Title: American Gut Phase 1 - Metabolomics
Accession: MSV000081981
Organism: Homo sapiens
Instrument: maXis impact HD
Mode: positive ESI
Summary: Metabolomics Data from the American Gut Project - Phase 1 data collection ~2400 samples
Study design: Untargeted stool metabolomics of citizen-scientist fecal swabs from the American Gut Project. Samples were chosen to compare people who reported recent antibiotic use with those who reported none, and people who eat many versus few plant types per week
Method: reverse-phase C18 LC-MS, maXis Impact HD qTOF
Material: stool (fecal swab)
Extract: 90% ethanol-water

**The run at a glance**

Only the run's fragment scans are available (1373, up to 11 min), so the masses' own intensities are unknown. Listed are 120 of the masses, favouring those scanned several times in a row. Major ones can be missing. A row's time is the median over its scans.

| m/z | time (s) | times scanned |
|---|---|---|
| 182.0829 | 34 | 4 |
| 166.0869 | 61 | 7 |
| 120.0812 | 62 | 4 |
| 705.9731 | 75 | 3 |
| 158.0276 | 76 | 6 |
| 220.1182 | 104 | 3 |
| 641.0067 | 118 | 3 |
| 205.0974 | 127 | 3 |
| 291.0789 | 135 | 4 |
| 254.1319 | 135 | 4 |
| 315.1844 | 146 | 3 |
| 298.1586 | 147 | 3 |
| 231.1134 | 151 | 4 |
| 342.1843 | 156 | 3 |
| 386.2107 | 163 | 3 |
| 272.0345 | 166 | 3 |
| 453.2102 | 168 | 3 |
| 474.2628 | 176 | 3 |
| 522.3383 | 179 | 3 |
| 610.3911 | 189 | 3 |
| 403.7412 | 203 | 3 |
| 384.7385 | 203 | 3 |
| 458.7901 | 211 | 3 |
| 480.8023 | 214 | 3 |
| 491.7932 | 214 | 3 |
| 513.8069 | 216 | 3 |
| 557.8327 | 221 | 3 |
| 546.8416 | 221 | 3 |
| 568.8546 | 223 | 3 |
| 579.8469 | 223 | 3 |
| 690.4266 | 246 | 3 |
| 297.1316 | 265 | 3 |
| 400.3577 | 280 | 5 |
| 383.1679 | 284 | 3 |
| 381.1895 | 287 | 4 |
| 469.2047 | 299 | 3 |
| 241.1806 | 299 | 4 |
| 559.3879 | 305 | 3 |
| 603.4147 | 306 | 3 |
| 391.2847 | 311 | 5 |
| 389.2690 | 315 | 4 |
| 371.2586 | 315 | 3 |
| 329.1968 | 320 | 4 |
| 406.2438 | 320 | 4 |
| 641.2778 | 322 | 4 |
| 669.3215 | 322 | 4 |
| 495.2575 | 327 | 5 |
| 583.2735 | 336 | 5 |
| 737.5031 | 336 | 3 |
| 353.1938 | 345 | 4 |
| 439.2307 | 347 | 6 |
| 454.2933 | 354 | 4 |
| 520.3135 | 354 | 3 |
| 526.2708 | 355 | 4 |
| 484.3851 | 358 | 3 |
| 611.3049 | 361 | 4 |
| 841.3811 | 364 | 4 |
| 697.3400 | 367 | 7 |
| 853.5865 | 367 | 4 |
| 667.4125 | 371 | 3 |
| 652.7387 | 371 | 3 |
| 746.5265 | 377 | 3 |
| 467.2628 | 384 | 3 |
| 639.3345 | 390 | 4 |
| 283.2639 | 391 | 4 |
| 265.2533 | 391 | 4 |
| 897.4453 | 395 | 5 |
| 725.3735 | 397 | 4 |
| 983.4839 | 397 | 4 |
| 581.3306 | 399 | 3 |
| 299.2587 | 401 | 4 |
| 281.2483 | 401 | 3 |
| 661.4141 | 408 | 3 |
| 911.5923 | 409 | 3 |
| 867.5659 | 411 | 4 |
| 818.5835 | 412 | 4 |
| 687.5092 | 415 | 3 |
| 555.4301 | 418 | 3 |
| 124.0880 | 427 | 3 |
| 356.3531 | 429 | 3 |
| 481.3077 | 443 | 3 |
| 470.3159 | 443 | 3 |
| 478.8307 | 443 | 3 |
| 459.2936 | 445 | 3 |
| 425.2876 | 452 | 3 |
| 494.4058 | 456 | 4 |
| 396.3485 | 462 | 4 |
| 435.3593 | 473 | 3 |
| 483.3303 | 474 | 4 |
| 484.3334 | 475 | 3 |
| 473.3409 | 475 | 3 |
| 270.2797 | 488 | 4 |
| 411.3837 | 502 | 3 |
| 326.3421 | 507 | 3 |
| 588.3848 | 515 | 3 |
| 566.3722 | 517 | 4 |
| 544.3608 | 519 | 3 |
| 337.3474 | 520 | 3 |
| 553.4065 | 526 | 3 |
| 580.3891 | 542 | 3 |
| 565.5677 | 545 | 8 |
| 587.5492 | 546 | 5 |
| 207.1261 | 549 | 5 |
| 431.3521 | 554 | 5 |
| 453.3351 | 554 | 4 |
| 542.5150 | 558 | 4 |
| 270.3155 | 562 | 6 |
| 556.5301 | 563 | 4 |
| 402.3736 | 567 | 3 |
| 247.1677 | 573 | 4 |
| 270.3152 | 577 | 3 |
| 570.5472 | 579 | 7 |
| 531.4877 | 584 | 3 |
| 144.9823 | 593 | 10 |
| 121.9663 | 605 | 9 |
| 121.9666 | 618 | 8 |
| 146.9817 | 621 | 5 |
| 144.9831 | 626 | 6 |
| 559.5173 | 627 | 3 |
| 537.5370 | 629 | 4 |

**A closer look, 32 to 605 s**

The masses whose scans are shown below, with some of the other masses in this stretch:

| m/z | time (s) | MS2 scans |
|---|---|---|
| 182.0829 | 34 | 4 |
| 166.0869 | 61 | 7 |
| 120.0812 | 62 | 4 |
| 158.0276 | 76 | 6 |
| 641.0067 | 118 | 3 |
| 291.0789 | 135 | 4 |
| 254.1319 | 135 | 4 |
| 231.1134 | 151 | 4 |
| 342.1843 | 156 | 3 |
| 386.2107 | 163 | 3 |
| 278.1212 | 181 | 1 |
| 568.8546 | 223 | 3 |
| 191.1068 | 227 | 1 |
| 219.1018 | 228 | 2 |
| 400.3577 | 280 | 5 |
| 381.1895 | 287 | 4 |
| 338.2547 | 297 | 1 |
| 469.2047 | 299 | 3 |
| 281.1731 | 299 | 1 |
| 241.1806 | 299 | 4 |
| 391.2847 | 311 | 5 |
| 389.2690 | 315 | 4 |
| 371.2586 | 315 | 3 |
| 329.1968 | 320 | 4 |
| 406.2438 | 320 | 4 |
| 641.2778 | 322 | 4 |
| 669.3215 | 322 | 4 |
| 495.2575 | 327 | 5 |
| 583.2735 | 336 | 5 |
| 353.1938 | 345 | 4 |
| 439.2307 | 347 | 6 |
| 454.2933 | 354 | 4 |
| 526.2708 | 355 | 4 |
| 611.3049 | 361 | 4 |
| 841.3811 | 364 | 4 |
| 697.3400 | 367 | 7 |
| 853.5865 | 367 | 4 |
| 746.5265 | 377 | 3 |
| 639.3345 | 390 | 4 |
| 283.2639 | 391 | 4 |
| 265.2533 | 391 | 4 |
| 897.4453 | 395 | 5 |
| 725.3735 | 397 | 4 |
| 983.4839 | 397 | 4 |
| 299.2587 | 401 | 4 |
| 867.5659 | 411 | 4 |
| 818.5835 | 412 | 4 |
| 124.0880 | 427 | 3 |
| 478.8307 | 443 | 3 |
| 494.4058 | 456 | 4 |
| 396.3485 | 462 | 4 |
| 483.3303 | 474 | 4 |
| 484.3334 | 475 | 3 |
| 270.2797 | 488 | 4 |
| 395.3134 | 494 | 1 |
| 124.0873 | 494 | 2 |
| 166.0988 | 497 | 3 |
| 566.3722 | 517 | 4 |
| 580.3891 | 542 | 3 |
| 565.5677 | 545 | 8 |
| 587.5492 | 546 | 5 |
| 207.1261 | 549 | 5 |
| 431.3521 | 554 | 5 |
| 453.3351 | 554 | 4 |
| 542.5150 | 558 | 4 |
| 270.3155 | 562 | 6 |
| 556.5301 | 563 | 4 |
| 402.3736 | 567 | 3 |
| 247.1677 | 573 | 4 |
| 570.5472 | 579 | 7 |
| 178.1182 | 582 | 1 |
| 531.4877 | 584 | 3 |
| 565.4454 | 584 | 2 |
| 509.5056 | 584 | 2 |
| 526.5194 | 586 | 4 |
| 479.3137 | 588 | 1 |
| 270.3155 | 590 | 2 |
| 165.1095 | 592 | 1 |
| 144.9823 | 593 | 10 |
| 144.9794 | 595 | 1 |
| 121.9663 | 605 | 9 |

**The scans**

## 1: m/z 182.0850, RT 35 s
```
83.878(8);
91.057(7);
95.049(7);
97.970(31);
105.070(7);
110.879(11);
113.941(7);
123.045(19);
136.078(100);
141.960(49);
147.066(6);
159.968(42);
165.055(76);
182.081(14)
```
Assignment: Ion formula probably C6H16NO3S+. Another ion of the same compound would help confirm this.

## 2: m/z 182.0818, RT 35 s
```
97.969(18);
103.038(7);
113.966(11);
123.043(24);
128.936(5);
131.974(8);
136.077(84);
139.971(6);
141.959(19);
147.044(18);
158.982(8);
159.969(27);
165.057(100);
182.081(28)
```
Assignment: The ion is C9H12NO3+. This scan alone may not settle the call.

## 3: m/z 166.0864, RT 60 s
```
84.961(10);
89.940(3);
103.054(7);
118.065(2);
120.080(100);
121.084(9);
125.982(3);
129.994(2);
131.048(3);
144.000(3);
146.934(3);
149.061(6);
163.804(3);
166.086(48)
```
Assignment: Best structure, with high confidence: Phenylalanine, NC(Cc1ccccc1)C(=O)O (C9H11NO2, [M+H]+). This scan alone may not settle the call.
Assigned peaks:
103.054 C8H7+ (CH5NO2 lost)
120.080 C8H10N+ phenylalanine immonium
166.086 C9H12NO2+ (precursor)
Possible structures for C9H11NO2 [M+H]+ (probability):
Phenylalanine, NC(Cc1ccccc1)C(=O)O 0.92
none of these 0.08

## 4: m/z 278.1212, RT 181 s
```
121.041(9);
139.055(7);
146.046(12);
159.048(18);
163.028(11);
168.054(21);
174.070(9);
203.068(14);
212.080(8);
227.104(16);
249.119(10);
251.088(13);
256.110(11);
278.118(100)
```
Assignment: Unknown.

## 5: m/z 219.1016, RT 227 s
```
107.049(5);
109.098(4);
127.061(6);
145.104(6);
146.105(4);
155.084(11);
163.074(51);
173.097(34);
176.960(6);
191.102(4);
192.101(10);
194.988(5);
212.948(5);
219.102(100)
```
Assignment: C13H15O3+; most likely C13H14O3 as [M+H]+. No structure assigned. This scan alone may not settle the call.
Assigned peaks:
107.049 C7H7O+
163.074 C10H11O2+ (C3H4O lost)
173.097 C12H13O+ (CH2O2 lost)
219.102 C13H15O3+ (precursor)
Possible structures for C13H16O4 [M+H-H2O]+ (probability):
Ibuprofen carboxy acid, CC(Cc1ccc(C(C)C(=O)O)cc1)C(=O)O 0.10
none of these 0.90

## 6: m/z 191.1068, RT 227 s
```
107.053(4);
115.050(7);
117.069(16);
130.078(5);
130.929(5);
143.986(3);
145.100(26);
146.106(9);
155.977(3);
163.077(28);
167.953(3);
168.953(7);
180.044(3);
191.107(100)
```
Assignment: The ion is C12H15O2+. Possibly formed in the source.

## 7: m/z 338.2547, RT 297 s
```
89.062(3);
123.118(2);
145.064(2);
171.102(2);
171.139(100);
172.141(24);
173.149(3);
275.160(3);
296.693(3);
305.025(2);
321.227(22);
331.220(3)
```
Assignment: Ion formula probably C16H36NO6+. Another ion of the same compound would help confirm this.

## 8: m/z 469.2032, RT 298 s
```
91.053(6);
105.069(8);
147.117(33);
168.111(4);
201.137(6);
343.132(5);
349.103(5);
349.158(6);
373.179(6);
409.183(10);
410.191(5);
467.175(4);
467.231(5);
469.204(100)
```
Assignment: The ion is C21H34NaO10+. This scan alone may not settle the call.
Assigned peaks:
91.053 C7H7+
105.069 C8H9+
147.117 C11H15+
409.183 C19H30NaO8+ (C2H4O2 lost)
469.204 C21H34NaO10+ (precursor)

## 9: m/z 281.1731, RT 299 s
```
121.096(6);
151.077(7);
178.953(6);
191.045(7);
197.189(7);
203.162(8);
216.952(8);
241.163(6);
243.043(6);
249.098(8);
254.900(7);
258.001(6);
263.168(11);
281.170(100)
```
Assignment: Ion formula probably C14H26NaO4+. This scan alone may not settle the call.

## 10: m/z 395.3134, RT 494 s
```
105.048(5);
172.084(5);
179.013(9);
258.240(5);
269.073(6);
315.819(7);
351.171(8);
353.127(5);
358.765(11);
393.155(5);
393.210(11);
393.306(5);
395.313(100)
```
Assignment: Ion formula probably C24H43O4+. This scan alone may not settle the call.

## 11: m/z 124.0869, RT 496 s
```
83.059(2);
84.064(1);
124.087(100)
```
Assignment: The ion is C6H10N3+. This scan alone may not settle the call.

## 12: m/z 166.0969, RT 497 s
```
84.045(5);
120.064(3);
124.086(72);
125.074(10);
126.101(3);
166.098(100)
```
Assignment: C8H12N3O+; most likely C8H11N3O as [M+H]+. No structure assigned.
Assigned peaks:
84.045 C4H6NO+ (C4H6N2 lost)
124.086 C6H10N3+ (C2H2O lost)
166.098 C8H12N3O+ (precursor)

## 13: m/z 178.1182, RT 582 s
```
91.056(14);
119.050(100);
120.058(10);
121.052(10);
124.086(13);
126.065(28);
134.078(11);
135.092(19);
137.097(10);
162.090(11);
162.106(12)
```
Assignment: Losses from the precursor: 3 H2O to 124.086.

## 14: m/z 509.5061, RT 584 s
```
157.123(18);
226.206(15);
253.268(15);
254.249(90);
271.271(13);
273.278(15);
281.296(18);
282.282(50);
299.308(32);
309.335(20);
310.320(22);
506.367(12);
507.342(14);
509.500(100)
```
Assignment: Ion formula probably C32H65N2O2+. This scan alone may not settle the call.

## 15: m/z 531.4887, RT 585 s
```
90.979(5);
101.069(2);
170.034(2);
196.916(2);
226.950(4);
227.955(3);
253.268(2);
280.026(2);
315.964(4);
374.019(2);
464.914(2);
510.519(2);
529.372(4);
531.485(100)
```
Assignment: Ion formula probably C32H64N2NaO2+. Another ion of the same compound would help confirm this.

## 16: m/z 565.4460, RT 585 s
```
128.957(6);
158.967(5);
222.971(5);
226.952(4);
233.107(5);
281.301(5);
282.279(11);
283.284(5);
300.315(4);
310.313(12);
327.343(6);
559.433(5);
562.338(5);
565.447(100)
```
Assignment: Ion formula probably C32H62NaO6+. Another ion of the same compound would help confirm this.

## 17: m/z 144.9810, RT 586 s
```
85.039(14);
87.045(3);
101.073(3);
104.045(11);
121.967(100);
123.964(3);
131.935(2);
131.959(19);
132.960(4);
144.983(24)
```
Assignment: Ion formula probably C2H7ClO3P+. This scan alone may not settle the call. Some main peaks are unassigned, so the spectrum may be mixed.

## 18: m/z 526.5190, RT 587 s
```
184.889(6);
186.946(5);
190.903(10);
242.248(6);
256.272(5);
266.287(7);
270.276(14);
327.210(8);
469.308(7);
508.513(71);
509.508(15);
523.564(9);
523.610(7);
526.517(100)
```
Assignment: Ion formula probably C33H68NO3+.

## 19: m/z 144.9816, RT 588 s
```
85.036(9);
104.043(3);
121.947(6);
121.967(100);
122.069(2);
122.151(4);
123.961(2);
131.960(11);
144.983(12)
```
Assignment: Ion formula probably C2H7ClO3P+. This scan alone may not settle the call. Some main peaks are unassigned, so the spectrum may be mixed.

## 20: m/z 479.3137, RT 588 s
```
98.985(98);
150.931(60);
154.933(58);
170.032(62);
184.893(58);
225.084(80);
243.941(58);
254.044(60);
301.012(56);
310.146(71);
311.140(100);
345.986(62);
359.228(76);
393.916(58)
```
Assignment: Ion formula probably C24H48O7P+. This scan alone may not settle the call.

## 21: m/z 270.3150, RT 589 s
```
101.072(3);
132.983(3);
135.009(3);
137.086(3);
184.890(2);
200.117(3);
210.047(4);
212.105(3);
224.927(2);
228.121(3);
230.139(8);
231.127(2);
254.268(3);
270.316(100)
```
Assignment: Ion formula probably C18H40N+.

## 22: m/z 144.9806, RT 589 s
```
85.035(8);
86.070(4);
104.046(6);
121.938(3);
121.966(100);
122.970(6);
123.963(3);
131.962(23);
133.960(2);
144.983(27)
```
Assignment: Likely inorganic or metal-containing ion.

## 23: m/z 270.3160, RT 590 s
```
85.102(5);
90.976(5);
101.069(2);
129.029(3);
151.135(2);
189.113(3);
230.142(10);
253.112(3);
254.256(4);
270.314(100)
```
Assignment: Ion formula probably C18H40N+.

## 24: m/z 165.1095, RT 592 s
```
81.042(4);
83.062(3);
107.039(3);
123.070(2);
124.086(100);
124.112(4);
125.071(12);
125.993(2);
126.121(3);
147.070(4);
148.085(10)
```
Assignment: No confident match or formula.

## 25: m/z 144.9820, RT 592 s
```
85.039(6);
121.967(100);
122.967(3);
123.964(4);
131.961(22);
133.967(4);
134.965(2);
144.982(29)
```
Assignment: Likely inorganic or metal-containing ion.

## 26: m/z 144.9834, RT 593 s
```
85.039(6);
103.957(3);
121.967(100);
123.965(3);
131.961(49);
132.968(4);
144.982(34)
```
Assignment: Likely inorganic or metal-containing ion.

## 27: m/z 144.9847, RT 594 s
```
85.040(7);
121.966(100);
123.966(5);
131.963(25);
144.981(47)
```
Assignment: Likely inorganic or metal-containing ion. This scan alone may not settle the call.

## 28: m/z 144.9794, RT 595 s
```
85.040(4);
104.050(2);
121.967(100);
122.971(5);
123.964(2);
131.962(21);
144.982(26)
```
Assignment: Likely inorganic or metal-containing ion.

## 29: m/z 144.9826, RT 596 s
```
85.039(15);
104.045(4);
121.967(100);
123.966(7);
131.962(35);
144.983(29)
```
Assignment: Likely inorganic or metal-containing ion.

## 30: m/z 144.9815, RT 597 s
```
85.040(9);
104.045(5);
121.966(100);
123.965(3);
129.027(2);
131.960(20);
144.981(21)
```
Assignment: Likely inorganic or metal-containing ion.

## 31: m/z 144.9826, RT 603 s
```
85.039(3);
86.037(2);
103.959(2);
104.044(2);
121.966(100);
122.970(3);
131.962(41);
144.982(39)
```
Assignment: Likely inorganic or metal-containing ion.

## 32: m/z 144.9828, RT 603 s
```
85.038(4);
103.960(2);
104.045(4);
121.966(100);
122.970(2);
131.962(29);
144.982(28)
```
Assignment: Likely inorganic or metal-containing ion.

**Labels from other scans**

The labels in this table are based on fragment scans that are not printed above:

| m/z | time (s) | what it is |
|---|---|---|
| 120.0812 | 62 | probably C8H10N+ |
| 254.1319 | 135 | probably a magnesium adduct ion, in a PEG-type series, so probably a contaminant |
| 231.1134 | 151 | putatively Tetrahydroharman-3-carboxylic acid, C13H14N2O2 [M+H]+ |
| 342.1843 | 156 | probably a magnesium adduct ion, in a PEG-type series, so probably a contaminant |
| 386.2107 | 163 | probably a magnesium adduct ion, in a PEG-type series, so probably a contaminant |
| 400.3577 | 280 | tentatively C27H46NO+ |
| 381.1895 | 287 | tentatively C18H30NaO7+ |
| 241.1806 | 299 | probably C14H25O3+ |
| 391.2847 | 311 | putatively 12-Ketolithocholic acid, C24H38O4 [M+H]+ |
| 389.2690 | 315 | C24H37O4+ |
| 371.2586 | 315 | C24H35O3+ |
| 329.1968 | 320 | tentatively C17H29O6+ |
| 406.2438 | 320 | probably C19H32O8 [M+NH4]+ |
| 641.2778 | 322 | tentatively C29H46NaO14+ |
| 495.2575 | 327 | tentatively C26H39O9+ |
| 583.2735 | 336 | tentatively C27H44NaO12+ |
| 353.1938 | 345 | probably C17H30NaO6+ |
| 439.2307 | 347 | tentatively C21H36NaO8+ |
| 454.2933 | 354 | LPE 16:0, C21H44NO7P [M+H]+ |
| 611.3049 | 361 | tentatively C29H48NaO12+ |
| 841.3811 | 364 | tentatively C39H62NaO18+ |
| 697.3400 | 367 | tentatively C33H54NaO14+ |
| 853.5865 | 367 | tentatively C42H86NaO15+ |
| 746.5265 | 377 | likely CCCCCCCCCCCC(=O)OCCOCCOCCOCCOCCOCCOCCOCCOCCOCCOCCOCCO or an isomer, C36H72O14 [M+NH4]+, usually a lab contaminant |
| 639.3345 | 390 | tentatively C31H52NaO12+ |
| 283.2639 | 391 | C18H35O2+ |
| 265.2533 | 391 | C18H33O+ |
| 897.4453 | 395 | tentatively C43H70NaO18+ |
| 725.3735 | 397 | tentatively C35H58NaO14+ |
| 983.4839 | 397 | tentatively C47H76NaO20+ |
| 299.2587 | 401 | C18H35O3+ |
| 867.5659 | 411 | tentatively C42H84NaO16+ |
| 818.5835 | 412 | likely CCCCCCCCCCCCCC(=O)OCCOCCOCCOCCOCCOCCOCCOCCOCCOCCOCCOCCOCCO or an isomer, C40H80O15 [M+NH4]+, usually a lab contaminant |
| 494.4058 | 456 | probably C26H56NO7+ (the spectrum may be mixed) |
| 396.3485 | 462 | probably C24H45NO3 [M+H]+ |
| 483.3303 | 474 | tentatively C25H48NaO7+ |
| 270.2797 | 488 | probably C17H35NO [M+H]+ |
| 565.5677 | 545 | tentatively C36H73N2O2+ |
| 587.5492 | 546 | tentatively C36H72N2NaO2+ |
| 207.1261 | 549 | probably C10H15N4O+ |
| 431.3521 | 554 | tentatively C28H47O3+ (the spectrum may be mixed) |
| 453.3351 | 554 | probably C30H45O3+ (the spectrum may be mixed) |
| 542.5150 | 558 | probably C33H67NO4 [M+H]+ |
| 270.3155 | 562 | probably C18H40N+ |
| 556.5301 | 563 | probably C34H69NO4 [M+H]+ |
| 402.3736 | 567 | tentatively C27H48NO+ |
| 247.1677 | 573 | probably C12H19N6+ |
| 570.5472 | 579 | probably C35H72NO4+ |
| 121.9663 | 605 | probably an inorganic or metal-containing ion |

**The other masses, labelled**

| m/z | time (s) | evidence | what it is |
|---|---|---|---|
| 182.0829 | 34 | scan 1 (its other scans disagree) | tentatively C6H16NO3S+ |
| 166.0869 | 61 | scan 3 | likely Phenylalanine, C9H11NO2 [M+H]+ |
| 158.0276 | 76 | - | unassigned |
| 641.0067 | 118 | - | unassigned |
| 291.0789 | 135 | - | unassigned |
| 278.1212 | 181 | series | probably an ethoxylated polymer, one of a series with steps of C2H4O |
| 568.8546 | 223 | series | probably an ethoxylated polymer, one of a series with steps of C2H4O |
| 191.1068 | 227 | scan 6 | probably C12H15O2+ |
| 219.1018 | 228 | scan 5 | probably C13H14O3 [M+H]+ |
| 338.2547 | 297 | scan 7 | tentatively C16H36NO6+ |
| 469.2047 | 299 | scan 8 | probably C21H34NaO10+ |
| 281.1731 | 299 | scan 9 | tentatively C14H26NaO4+ |
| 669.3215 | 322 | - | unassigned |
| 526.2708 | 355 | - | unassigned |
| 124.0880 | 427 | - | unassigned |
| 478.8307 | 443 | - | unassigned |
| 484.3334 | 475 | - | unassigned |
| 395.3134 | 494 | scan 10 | tentatively C24H43O4+ |
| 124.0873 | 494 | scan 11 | probably C6H10N3+ |
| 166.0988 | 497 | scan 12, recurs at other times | probably C8H11N3O [M+H]+ (perhaps background, or a peak's tail) |
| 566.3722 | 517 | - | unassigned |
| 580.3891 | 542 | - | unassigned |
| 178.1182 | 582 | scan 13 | unassigned |
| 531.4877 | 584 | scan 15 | tentatively C32H64N2NaO2+ |
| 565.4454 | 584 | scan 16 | tentatively C32H62NaO6+ |
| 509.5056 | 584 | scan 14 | tentatively C32H65N2O2+ |
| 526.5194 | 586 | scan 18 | tentatively C33H68NO3+ |
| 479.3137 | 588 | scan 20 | tentatively C24H48O7P+ |
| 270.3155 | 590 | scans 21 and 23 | tentatively C18H40N+ |
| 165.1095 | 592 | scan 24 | unassigned |
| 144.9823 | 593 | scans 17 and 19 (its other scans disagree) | tentatively C2H7ClO3P+ (the spectrum may be mixed) |
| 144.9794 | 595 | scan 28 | probably an inorganic or metal-containing ion |